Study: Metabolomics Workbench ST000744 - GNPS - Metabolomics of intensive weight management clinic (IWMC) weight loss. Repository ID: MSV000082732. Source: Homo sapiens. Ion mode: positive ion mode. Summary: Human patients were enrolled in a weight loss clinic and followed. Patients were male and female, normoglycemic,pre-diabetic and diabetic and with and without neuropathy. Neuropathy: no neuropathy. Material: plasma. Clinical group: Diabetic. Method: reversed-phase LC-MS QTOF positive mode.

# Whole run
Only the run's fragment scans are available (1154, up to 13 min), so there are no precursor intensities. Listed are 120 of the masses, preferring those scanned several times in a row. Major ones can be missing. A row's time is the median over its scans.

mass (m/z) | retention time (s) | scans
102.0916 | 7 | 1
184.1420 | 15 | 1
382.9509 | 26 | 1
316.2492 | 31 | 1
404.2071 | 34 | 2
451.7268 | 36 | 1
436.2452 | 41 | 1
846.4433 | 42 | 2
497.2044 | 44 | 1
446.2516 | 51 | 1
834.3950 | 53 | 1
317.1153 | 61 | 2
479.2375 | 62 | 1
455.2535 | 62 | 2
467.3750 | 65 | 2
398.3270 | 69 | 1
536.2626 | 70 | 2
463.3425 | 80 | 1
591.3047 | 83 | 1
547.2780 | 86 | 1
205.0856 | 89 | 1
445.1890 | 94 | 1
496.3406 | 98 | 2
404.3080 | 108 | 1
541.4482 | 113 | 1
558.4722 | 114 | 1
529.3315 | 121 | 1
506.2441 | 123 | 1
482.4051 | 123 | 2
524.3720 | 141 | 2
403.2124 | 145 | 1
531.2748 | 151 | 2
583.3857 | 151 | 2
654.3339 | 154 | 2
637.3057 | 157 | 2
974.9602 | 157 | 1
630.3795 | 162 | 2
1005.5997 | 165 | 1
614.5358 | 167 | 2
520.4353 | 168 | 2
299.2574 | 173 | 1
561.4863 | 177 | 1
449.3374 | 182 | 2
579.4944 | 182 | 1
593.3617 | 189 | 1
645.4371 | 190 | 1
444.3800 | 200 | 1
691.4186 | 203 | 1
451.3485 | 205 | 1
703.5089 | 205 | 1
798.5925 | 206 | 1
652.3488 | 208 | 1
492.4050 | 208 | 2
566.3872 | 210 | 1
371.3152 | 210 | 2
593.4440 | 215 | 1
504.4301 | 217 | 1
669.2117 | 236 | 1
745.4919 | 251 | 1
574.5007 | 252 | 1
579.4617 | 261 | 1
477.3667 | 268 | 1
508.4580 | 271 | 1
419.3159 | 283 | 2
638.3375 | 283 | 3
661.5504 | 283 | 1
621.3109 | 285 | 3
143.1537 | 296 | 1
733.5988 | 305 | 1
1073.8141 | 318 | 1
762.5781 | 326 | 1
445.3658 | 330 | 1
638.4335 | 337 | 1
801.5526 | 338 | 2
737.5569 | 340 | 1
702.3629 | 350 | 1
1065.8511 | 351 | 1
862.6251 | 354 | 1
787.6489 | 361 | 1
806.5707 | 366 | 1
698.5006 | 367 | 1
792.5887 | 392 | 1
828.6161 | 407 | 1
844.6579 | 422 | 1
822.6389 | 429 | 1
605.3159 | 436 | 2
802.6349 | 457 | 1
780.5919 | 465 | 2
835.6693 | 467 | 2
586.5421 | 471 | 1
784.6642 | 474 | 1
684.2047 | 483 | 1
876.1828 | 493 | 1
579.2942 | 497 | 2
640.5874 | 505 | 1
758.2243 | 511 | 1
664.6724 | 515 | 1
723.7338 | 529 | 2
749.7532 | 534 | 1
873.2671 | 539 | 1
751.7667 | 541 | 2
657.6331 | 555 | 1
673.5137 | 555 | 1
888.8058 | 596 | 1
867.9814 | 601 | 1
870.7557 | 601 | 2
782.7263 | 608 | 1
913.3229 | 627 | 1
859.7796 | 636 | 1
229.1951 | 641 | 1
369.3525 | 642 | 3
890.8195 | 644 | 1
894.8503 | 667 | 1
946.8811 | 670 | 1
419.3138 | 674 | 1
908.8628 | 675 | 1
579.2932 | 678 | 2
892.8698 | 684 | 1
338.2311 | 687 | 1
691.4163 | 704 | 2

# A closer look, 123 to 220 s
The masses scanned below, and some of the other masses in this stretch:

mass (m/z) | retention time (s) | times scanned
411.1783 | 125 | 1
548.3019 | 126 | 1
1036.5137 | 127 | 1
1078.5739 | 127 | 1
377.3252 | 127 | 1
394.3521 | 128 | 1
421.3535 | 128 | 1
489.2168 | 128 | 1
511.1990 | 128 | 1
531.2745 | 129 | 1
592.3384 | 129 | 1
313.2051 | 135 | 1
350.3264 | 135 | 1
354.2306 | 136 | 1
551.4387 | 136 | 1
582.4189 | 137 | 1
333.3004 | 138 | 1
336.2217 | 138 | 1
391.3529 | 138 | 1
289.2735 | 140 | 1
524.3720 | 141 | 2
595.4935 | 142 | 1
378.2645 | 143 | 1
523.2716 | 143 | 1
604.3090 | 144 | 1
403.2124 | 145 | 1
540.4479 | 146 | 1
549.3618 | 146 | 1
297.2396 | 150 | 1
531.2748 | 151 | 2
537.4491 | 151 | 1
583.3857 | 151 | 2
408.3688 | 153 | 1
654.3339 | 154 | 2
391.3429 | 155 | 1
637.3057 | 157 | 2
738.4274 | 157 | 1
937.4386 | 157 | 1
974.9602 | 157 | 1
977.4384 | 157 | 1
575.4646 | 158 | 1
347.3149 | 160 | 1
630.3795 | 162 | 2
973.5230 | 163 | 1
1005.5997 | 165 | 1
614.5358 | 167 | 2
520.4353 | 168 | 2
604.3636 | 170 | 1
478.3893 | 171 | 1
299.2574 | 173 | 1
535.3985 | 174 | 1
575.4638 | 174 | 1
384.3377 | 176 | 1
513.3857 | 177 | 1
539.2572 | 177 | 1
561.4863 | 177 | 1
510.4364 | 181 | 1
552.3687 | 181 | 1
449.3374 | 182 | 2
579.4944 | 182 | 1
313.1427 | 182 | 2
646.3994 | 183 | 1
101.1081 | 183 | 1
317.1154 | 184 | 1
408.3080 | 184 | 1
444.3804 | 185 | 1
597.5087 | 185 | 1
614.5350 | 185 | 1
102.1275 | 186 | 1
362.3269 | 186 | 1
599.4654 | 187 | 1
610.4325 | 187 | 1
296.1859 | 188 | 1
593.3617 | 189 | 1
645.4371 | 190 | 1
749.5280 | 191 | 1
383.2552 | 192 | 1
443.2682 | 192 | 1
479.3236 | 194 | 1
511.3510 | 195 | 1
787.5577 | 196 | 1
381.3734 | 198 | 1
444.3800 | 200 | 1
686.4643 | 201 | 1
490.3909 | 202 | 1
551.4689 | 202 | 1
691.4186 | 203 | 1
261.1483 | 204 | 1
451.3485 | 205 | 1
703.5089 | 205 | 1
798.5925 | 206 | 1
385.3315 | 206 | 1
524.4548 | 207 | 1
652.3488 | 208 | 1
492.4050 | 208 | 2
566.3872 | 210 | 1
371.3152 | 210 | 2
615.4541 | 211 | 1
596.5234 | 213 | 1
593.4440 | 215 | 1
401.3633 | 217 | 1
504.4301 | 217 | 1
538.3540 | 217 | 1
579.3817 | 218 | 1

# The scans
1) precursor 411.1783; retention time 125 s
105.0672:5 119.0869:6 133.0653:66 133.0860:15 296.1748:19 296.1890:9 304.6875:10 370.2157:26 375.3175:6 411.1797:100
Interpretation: Tentative composition C22H28NaO6+.
Annotated peaks:
- m/z 133.0653 C9H9O+
- m/z 411.1797 precursor

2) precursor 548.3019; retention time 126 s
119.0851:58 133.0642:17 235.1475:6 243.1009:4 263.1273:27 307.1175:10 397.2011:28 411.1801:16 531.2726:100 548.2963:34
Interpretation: Ion C33H42NO6+, likely [M+NH4]+ of C33H38O6; structure open.
Annotated peaks:
- m/z 119.0851 C9H11+
- m/z 133.0642 C9H9O+
- m/z 235.1475 C18H19+
- m/z 263.1273 C15H19O4+
- m/z 307.1175 C16H19O6+
- m/z 397.2011 C24H29O5+
- m/z 411.1801 C24H27O6+
- m/z 531.2726 C33H39O6+ loss of NH3
- m/z 548.2963 precursor

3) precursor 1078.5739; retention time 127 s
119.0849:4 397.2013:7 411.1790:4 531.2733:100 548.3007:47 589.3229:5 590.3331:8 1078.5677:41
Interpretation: Elutes with scan 2, and together they fit one molecule, C33H38O6, as [M+NH4]+ there and [2M+NH4]+ here. That would make the ion C66H80NO12+.

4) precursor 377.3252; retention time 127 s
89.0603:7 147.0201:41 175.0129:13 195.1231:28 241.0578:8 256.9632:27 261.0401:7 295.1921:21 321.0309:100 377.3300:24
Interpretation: Tentative composition C21H45O5+.

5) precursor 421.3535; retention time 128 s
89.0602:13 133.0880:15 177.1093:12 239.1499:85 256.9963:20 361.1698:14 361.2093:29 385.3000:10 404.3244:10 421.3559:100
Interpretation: Neutral losses: NH3 to 404.3244. Fragments with one fitting formula: 89.0602 C4H9O2+. Commonly read as 89.0602 (polyethylene glycol unit), though other structures fit.

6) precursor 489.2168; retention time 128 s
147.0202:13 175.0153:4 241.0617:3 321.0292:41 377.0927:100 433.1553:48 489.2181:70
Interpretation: Tentative composition C23H39O7P2+. Another ion of the same compound would help confirm this.
Annotated peaks:
- m/z 147.0202 C5H8O3P+
- m/z 321.0292 C11H15O7P2+
- m/z 377.0927 C15H23O7P2+
- m/z 433.1553 C19H31O7P2+ loss of C4H8
- m/z 489.2181 precursor

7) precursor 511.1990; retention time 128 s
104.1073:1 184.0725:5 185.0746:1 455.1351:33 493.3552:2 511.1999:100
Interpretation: Ion C23H38NaO7P2+, likely [M+Na]+ of C23H38O7P2; structure open. Another ion of the same compound would help confirm this.
Annotated peaks:
- m/z 455.1351 C19H30NaO7P2+ loss of C4H8
- m/z 511.1999 precursor

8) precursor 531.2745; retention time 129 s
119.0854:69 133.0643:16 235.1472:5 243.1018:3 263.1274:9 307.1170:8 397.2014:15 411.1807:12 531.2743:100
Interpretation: Appears at about the same time as scan 2, and the two masses fit one molecule, C33H38O6, as [M+NH4]+ there and [M+H]+ here. The ion is then C33H39O6+.
Annotated peaks:
- m/z 119.0854 C9H11+
- m/z 133.0643 C9H9O+
- m/z 235.1472 C18H19+
- m/z 243.1018 C15H15O3+
- m/z 263.1274 C15H19O4+
- m/z 307.1170 C16H19O6+
- m/z 397.2014 C24H29O5+
- m/z 411.1807 C24H27O6+
- m/z 531.2743 precursor

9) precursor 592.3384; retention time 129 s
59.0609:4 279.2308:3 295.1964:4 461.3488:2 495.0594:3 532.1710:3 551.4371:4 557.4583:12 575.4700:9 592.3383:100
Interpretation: Fragments with one fitting formula: 59.0609 C2H7N2+.

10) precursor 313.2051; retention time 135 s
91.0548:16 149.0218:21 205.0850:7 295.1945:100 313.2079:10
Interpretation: Neutral losses: H2O to 295.1945. Fragments with one fitting formula: 91.0548 C7H7+. Commonly read as 91.0548 (benzyl or tropylium), though other structures fit. Candidate ion formulas, none certain: C16H30N2O2P+, score 0.20.

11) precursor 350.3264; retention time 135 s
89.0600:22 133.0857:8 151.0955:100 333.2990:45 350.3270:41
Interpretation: [M+NH4]+ of C19H40O4; a weak lead is 2-[2-(2-tridecoxyethoxy)ethoxy]ethanol, CCCCCCCCCCCCCOCCOCCOCCO or something close to it.
Annotated peaks:
- m/z 151.0955 C6H15O4+
- m/z 333.2990 C19H41O4+ loss of NH3
- m/z 350.3270 precursor

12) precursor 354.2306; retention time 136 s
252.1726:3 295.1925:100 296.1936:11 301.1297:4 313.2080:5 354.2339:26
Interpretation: Unknown.

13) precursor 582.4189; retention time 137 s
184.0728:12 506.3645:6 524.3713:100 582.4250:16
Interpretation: Candidate ion formulas, none certain: C36H56NO5+, score 0.10.

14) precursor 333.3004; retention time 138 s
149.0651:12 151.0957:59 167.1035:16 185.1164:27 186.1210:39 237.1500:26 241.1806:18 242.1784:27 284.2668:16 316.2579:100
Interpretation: Appears at about the same time as scan 11, and together they fit one molecule, C19H40O4, as [M+NH4]+ there and [M+H]+ here. That would make the ion C19H41O4+.

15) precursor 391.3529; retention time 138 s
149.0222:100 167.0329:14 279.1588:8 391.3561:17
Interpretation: Ion formula C21H47N2O4+; adduct and structure open. Another ion of the same compound would help confirm this.

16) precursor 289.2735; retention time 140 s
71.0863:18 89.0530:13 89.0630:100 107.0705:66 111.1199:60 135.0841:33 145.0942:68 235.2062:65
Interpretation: Fragments with one fitting formula: 107.0705 C4H11O3+, 71.0863 C5H11+.

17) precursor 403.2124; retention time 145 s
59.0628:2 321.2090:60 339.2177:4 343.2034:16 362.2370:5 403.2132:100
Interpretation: Candidate ion formulas, none certain: C24H27N4O2+, score 0.10.

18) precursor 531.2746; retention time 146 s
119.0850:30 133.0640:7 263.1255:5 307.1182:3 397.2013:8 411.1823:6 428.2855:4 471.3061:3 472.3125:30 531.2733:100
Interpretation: Fragments with one fitting formula: 119.0850 C9H11+.

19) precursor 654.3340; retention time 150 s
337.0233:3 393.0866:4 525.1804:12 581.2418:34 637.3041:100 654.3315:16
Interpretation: Tentatively CC(C)(C)c1ccc(OP2(=O)OCC3(CO2)COP(=O)(Oc2ccc(C(C)(C)C)cc2C(C)(C)C)OC3)c(C(C)(C)C)c1 (C33H50O8P2, [M+NH4]+).
Annotated peaks:
- m/z 525.1804 C25H35O8P2+
- m/z 581.2418 C29H43O8P2+ loss of C4H11N
- m/z 637.3041 C33H51O8P2+ loss of NH3
- m/z 654.3315 precursor
Structure candidates for C33H50O8P2 [M+NH4]+, most likely first:
- 0.63 CC(C)(C)c1ccc(OP2(=O)OCC3(CO2)COP(=O)(Oc2ccc(C(C)(C)C)cc2C(C)(C)C)OC3)c(C(C)(C)C)c1
- 0.37 not listed

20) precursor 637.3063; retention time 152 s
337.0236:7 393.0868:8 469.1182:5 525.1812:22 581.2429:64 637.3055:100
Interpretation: Comes out with scan 19, and together they fit one molecule, C33H50O8P2, as [M+NH4]+ there and [M+H]+ here. So this ion is probably C33H51O8P2+.
Annotated peaks:
- m/z 393.0868 C15H23O8P2+
- m/z 469.1182 C21H27O8P2+
- m/z 525.1812 C25H35O8P2+
- m/z 581.2429 C29H43O8P2+ loss of C4H8
- m/z 637.3055 precursor

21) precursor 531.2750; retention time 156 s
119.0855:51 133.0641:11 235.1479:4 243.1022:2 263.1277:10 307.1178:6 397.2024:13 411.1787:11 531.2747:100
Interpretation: Tentative composition C33H39O6+. Another ion of the same compound would help confirm this.
Annotated peaks:
- m/z 119.0855 C9H11+
- m/z 133.0641 C9H9O+
- m/z 235.1479 C18H19+
- m/z 243.1022 C15H15O3+
- m/z 263.1277 C15H19O4+
- m/z 307.1178 C16H19O6+
- m/z 397.2024 C24H29O5+
- m/z 411.1787 C24H27O6+
- m/z 531.2747 precursor

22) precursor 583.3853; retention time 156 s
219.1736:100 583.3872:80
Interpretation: Tentative composition C33H51N4O5+.
Annotated peaks:
- m/z 219.1736 C15H23O+
- m/z 583.3872 precursor
Structure candidates for C33H47N3O5 [M+NH4]+, most likely first:
- 0.46 CC(C)(C)c1cc(Cn2c(=O)[nH]c(=O)n(Cc3cc(C(C)(C)C)c(O)c(C(C)(C)C)c3)c2=O)cc(C(C)(C)C)c1O
- 0.54 not listed

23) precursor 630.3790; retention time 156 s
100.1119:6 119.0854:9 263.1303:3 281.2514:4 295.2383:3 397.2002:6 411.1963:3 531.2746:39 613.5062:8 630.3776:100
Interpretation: Fragments with one fitting formula: 119.0854 C9H11+, 100.1119 C6H14N+.

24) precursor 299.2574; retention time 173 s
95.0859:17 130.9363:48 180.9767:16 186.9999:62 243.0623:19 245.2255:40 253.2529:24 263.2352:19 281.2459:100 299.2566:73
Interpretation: Ion C18H35O3+, likely [M+H]+ of C18H34O3; structure open.
Annotated peaks:
- m/z 95.0859 C7H11+
- m/z 245.2255 C18H29+ loss of 3 H2O
- m/z 253.2529 C17H33O+ loss of CH2O2
- m/z 263.2352 C18H31O+ loss of 2 H2O
- m/z 281.2459 C18H33O2+ loss of H2O
- m/z 299.2566 precursor
Structure candidates for C18H34O3 [M+H]+, most likely first:
- 0.16 10-Oxooctadecanoic acid, CCCCCCCCC(=O)CCCCCCCCC(=O)O
- 0.07 FA 18:1+1O, CCCCCCCCC1OC1CCCCCCCC(=O)O
- 0.04 9-Oxooctadecanoic acid, CCCCCCCCCC(=O)CCCCCCCC(=O)O
- 0.04 8-oxo-octadecanoic acid, CCCCCCCCCCC(=O)CCCCCCC(=O)O
- 0.69 not listed

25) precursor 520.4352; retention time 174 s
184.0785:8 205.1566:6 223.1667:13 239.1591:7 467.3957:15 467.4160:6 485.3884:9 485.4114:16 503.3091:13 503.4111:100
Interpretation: Candidate ion formulas, none certain: C32H58NO4+, score 0.75. Top candidate: [M+NH4]+ of C32H54O4.

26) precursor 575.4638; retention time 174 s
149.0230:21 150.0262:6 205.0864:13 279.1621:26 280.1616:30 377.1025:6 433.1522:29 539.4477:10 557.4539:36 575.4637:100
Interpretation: Neutral losses: H2O to 557.4539.

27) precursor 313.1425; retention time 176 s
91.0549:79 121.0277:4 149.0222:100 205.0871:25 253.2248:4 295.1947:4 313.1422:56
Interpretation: [M+H]+ of C19H20O4; probably Benzyl butyl phthalate, CCCCOC(=O)c1ccccc1C(=O)OCc1ccccc1 or a near isomer. Class: Benzene and substituted derivatives.
Annotated peaks:
- m/z 91.0549 C7H7+
- m/z 149.0222 C8H5O3+
- m/z 313.1422 precursor
Structure candidates for C19H20O4 [M+H]+, most likely first:
- 0.45 Benzyl butyl phthalate, CCCCOC(=O)c1ccccc1C(=O)OCc1ccccc1
- 0.55 not listed

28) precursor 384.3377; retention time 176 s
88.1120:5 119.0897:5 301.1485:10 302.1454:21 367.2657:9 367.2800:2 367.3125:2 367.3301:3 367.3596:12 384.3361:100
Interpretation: Fragments with one fitting formula: 88.1120 C5H14N+.

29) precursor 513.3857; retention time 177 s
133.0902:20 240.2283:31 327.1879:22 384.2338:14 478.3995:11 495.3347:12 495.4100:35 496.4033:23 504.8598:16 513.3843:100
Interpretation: No annotation.

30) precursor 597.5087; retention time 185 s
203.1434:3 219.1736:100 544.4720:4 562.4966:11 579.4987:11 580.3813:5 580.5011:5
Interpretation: Ion formula C36H69O6+; adduct and structure open. Another ion of the same compound would help confirm this.
Annotated peaks:
- m/z 219.1736 C15H23O+
- m/z 562.4966 C36H66O4+•
- m/z 579.4987 C36H67O5+ loss of H2O

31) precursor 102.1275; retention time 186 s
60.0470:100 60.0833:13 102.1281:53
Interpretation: Tentative composition C6H16N+.

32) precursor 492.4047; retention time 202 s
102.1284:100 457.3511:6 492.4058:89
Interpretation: Tentative composition C30H54NO4+. A better scan would help confirm this.
Annotated peaks:
- m/z 102.1284 C6H16N+
- m/z 492.4058 precursor

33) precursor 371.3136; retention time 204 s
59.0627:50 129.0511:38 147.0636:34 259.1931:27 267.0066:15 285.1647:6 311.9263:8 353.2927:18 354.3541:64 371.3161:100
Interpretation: Tentative composition C22H43O4+. A better scan would help confirm this.

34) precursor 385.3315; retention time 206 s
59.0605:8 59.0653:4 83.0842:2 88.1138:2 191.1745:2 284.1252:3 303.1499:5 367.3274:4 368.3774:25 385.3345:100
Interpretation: Fragments with one fitting formula: 83.0842 C6H11+, 59.0605 C2H7N2+.

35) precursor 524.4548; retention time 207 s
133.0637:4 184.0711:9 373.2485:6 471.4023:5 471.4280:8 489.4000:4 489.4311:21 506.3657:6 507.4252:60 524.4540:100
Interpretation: Tentative composition C28H62NO7+. A better scan would help confirm this.
Annotated peaks:
- m/z 133.0637 C9H9O+
- m/z 471.4023 C28H55O5+ loss of 2 H2O + NH3
- m/z 507.4252 C28H59O7+ loss of NH3
- m/z 524.4540 precursor
Structure candidates for C28H58O7 [M+NH4]+, most likely first:
- 0.38 CCCCCCCCCCCCCCCCOCCOCCOCCOCCOCCOCCO
- 0.62 not listed

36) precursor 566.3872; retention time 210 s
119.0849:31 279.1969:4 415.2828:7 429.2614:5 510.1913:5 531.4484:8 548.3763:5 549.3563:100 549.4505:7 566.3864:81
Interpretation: Neutral losses: NH3 to 549.3563. Fragments with one fitting formula: 119.0849 C9H11+.

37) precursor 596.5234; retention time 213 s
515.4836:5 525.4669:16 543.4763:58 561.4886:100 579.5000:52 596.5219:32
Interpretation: Ion C36H70NO5+, likely [M+NH4]+ of C36H66O5; structure open.
Annotated peaks:
- m/z 515.4836 C35H63O2+
- m/z 525.4669 C36H61O2+
- m/z 543.4763 C36H63O3+ loss of 2 H2O + NH3
- m/z 561.4886 C36H65O4+ loss of H2O + NH3
- m/z 579.5000 C36H67O5+ loss of NH3
- m/z 596.5219 precursor

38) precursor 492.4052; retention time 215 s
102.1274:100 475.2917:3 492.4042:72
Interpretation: Tentative composition C30H54NO4+.

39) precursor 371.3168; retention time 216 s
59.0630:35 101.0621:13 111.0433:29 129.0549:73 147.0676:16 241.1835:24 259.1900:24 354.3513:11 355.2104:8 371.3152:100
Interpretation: Tentatively Di(2-ethylhexyl) adipate, CCCCC(CC)COC(=O)CCCCC(=O)OCC(CC)CCCC (C22H42O4, [M+H]+). Class: Fatty Acyls. A better scan would help confirm this.
Annotated peaks:
- m/z 111.0433 C6H7O2+
- m/z 129.0549 C6H9O3+
- m/z 259.1900 C14H27O4+
- m/z 371.3152 precursor
Structure candidates for C22H42O4 [M+H]+, most likely first:
- 0.50 Di(2-ethylhexyl) adipate, CCCCC(CC)COC(=O)CCCCC(=O)OCC(CC)CCCC
- 0.11 Dioctyl adipate, CCCCCCCCOC(=O)CCCCC(=O)OCCCCCCCC
- 0.39 not listed

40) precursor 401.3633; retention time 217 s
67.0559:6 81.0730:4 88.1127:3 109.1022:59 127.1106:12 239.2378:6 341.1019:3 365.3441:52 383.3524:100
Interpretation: Tentative composition C24H49O4+. Another ion of the same compound would help confirm this.
Annotated peaks:
- m/z 127.1106 C8H15O+
- m/z 239.2378 C16H31O+
- m/z 383.3524 C24H47O3+ loss of H2O

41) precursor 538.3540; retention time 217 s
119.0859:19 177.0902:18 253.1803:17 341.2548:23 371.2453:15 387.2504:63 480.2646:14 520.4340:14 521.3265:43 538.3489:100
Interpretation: Neutral losses: NH3 to 521.3265. Candidate ion formulas, none certain: C33H48NO5+, score 0.60. If C33H48NO5+: fragment formulas: 521.3265 C33H45O5+, 387.2504 C24H35O4+, 253.1803 C15H25O3+, 177.0902 C11H13O2+, 119.0859 C9H11+.

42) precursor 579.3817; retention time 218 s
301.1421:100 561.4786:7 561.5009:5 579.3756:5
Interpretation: Candidate ion formulas, none certain: C33H56O6P+, score 0.13.

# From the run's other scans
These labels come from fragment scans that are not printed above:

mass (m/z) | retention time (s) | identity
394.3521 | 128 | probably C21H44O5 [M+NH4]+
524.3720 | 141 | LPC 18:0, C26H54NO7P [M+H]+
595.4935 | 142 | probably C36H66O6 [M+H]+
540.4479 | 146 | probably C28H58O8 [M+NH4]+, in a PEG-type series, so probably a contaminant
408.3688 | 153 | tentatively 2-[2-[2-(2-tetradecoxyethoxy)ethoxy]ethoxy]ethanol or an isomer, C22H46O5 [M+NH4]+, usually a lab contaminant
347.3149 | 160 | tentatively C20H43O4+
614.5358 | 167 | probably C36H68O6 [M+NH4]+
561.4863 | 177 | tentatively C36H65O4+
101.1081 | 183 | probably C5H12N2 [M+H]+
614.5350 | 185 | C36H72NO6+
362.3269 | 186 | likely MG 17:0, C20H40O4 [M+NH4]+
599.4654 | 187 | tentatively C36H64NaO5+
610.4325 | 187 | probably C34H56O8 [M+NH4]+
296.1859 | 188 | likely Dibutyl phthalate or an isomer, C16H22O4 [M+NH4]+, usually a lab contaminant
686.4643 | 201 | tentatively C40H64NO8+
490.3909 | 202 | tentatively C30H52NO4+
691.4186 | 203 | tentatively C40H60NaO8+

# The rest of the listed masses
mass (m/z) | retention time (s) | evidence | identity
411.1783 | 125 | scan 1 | tentatively C22H28NaO6+
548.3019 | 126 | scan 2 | probably C33H38O6 [M+NH4]+
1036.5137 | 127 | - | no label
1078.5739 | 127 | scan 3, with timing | probably [2M+NH4]+ of the molecule that gives 548.3019 (C33H38O6)
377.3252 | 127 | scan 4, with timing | probably [M+H]+ of the molecule that gives 394.3521 (C21H44O5)
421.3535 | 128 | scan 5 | no label
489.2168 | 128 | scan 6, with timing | probably [M+H]+ of the molecule that gives 511.1990 (C23H38O7P2)
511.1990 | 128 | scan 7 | probably C23H38O7P2 [M+Na]+
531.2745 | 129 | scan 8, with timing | probably [M+H]+ of the molecule that gives 548.3019 (C33H38O6)
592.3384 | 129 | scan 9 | no label
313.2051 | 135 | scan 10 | no label
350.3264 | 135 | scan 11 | tentatively 2-[2-(2-tridecoxyethoxy)ethoxy]ethanol or an isomer, C19H40O4 [M+NH4]+, usually a lab contaminant
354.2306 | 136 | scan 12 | no label
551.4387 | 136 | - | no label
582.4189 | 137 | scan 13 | no label
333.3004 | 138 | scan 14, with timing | probably [M+H]+ of the molecule that gives 350.3264 (tentatively 2-[2-(2-tridecoxyethoxy)ethoxy]ethanol or an isomer), usually a lab contaminant
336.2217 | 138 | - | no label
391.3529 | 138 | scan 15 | probably C21H47N2O4+
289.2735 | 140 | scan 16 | no label
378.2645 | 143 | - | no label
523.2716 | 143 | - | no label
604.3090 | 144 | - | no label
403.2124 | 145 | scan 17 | no label
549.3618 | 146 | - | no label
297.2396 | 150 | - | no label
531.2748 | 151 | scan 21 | tentatively C33H39O6+
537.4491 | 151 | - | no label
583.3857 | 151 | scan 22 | tentatively C33H51N4O5+
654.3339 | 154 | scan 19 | tentatively CC(C)(C)c1ccc(OP2(=O)OCC3(CO2)COP(=O)(Oc2ccc(C(C)(C)C)cc2C(C)(C)C)OC3)c(C(C)(C)C)c1, C33H50O8P2 [M+NH4]+, usually a lab contaminant
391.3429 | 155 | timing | probably [M+H]+ of the molecule that gives 408.3688 (C22H46O5), usually a lab contaminant
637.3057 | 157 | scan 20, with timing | probably [M+H]+ of the molecule that gives 654.3339 (C33H50O8P2), usually a lab contaminant
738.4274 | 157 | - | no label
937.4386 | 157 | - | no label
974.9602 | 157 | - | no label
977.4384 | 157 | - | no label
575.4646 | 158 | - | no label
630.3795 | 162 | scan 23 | no label
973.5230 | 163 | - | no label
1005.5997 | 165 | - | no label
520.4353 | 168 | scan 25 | no label
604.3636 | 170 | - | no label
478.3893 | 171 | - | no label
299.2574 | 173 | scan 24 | probably C18H34O3 [M+H]+
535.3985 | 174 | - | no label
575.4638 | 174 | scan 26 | no label
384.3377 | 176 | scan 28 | no label
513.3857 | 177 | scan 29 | no label
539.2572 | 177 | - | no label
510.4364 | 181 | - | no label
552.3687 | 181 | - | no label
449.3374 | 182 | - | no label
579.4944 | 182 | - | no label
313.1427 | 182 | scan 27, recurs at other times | likely Benzyl butyl phthalate or an isomer, C19H20O4 [M+H]+, usually a lab contaminant (perhaps background, or a peak's tail)
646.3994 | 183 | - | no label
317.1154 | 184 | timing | probably [M+K]+ of the molecule that gives 296.1859 (likely Dibutyl phthalate or an isomer), usually a lab contaminant
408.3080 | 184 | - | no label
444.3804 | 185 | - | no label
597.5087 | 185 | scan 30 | probably C36H69O6+
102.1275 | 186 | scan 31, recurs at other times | tentatively C6H16N+ (perhaps background, or a peak's tail)
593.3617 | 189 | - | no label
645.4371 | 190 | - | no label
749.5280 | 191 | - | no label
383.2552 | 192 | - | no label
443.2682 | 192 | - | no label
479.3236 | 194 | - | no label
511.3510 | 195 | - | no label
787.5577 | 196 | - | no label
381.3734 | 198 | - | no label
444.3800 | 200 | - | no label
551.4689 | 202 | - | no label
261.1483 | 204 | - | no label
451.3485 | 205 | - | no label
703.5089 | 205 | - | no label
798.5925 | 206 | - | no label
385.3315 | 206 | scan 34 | no label
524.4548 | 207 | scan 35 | tentatively C28H62NO7+
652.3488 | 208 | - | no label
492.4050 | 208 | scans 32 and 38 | tentatively C30H54NO4+
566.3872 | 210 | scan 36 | no label
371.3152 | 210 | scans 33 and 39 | tentatively Di(2-ethylhexyl) adipate, C22H42O4 [M+H]+, usually a lab contaminant
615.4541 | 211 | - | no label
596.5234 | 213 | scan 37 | probably C36H66O5 [M+NH4]+
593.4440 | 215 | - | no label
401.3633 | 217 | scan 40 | tentatively C24H49O4+
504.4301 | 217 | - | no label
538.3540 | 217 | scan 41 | no label
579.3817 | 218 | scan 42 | no label

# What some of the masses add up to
- At 126 s, 3 masses probably come from one molecule, C33H38O6: 548.3019 [M+NH4]+, 531.2745 [M+H]+ and 1078.5739 [2M+NH4]+.
- At 128 s, 2 masses probably come from one molecule, C21H44O5: 394.3521 [M+NH4]+ and 377.3252 [M+H]+.
- At 128 s, 2 masses probably come from one molecule, C23H38O7P2: 511.1990 [M+Na]+ and 489.2168 [M+H]+.
- At 135 s, 2 masses probably come from one molecule, tentatively 2-[2-(2-tridecoxyethoxy)ethoxy]ethanol or an isomer (C19H40O4), usually a lab contaminant: 350.3264 [M+NH4]+ and 333.3004 [M+H]+.
- At 153 s, 2 masses probably come from one molecule, tentatively 2-[2-[2-(2-tetradecoxyethoxy)ethoxy]ethoxy]ethanol or an isomer (C22H46O5), usually a lab contaminant: 408.3688 [M+NH4]+ and 391.3429 [M+H]+.
- At 154 s, 2 masses probably come from one molecule, tentatively CC(C)(C)c1ccc(OP2(=O)OCC3(CO2)COP(=O)(Oc2ccc(C(C)(C)C)cc2C(C)(C)C)OC3)c(C(C)(C)C)c1 (C33H50O8P2), usually a lab contaminant: 654.3339 [M+NH4]+ and 637.3057 [M+H]+.
- At 188 s, 2 masses probably come from one molecule, likely Dibutyl phthalate or an isomer (C16H22O4), usually a lab contaminant: 296.1859 [M+NH4]+ and 317.1154 [M+K]+.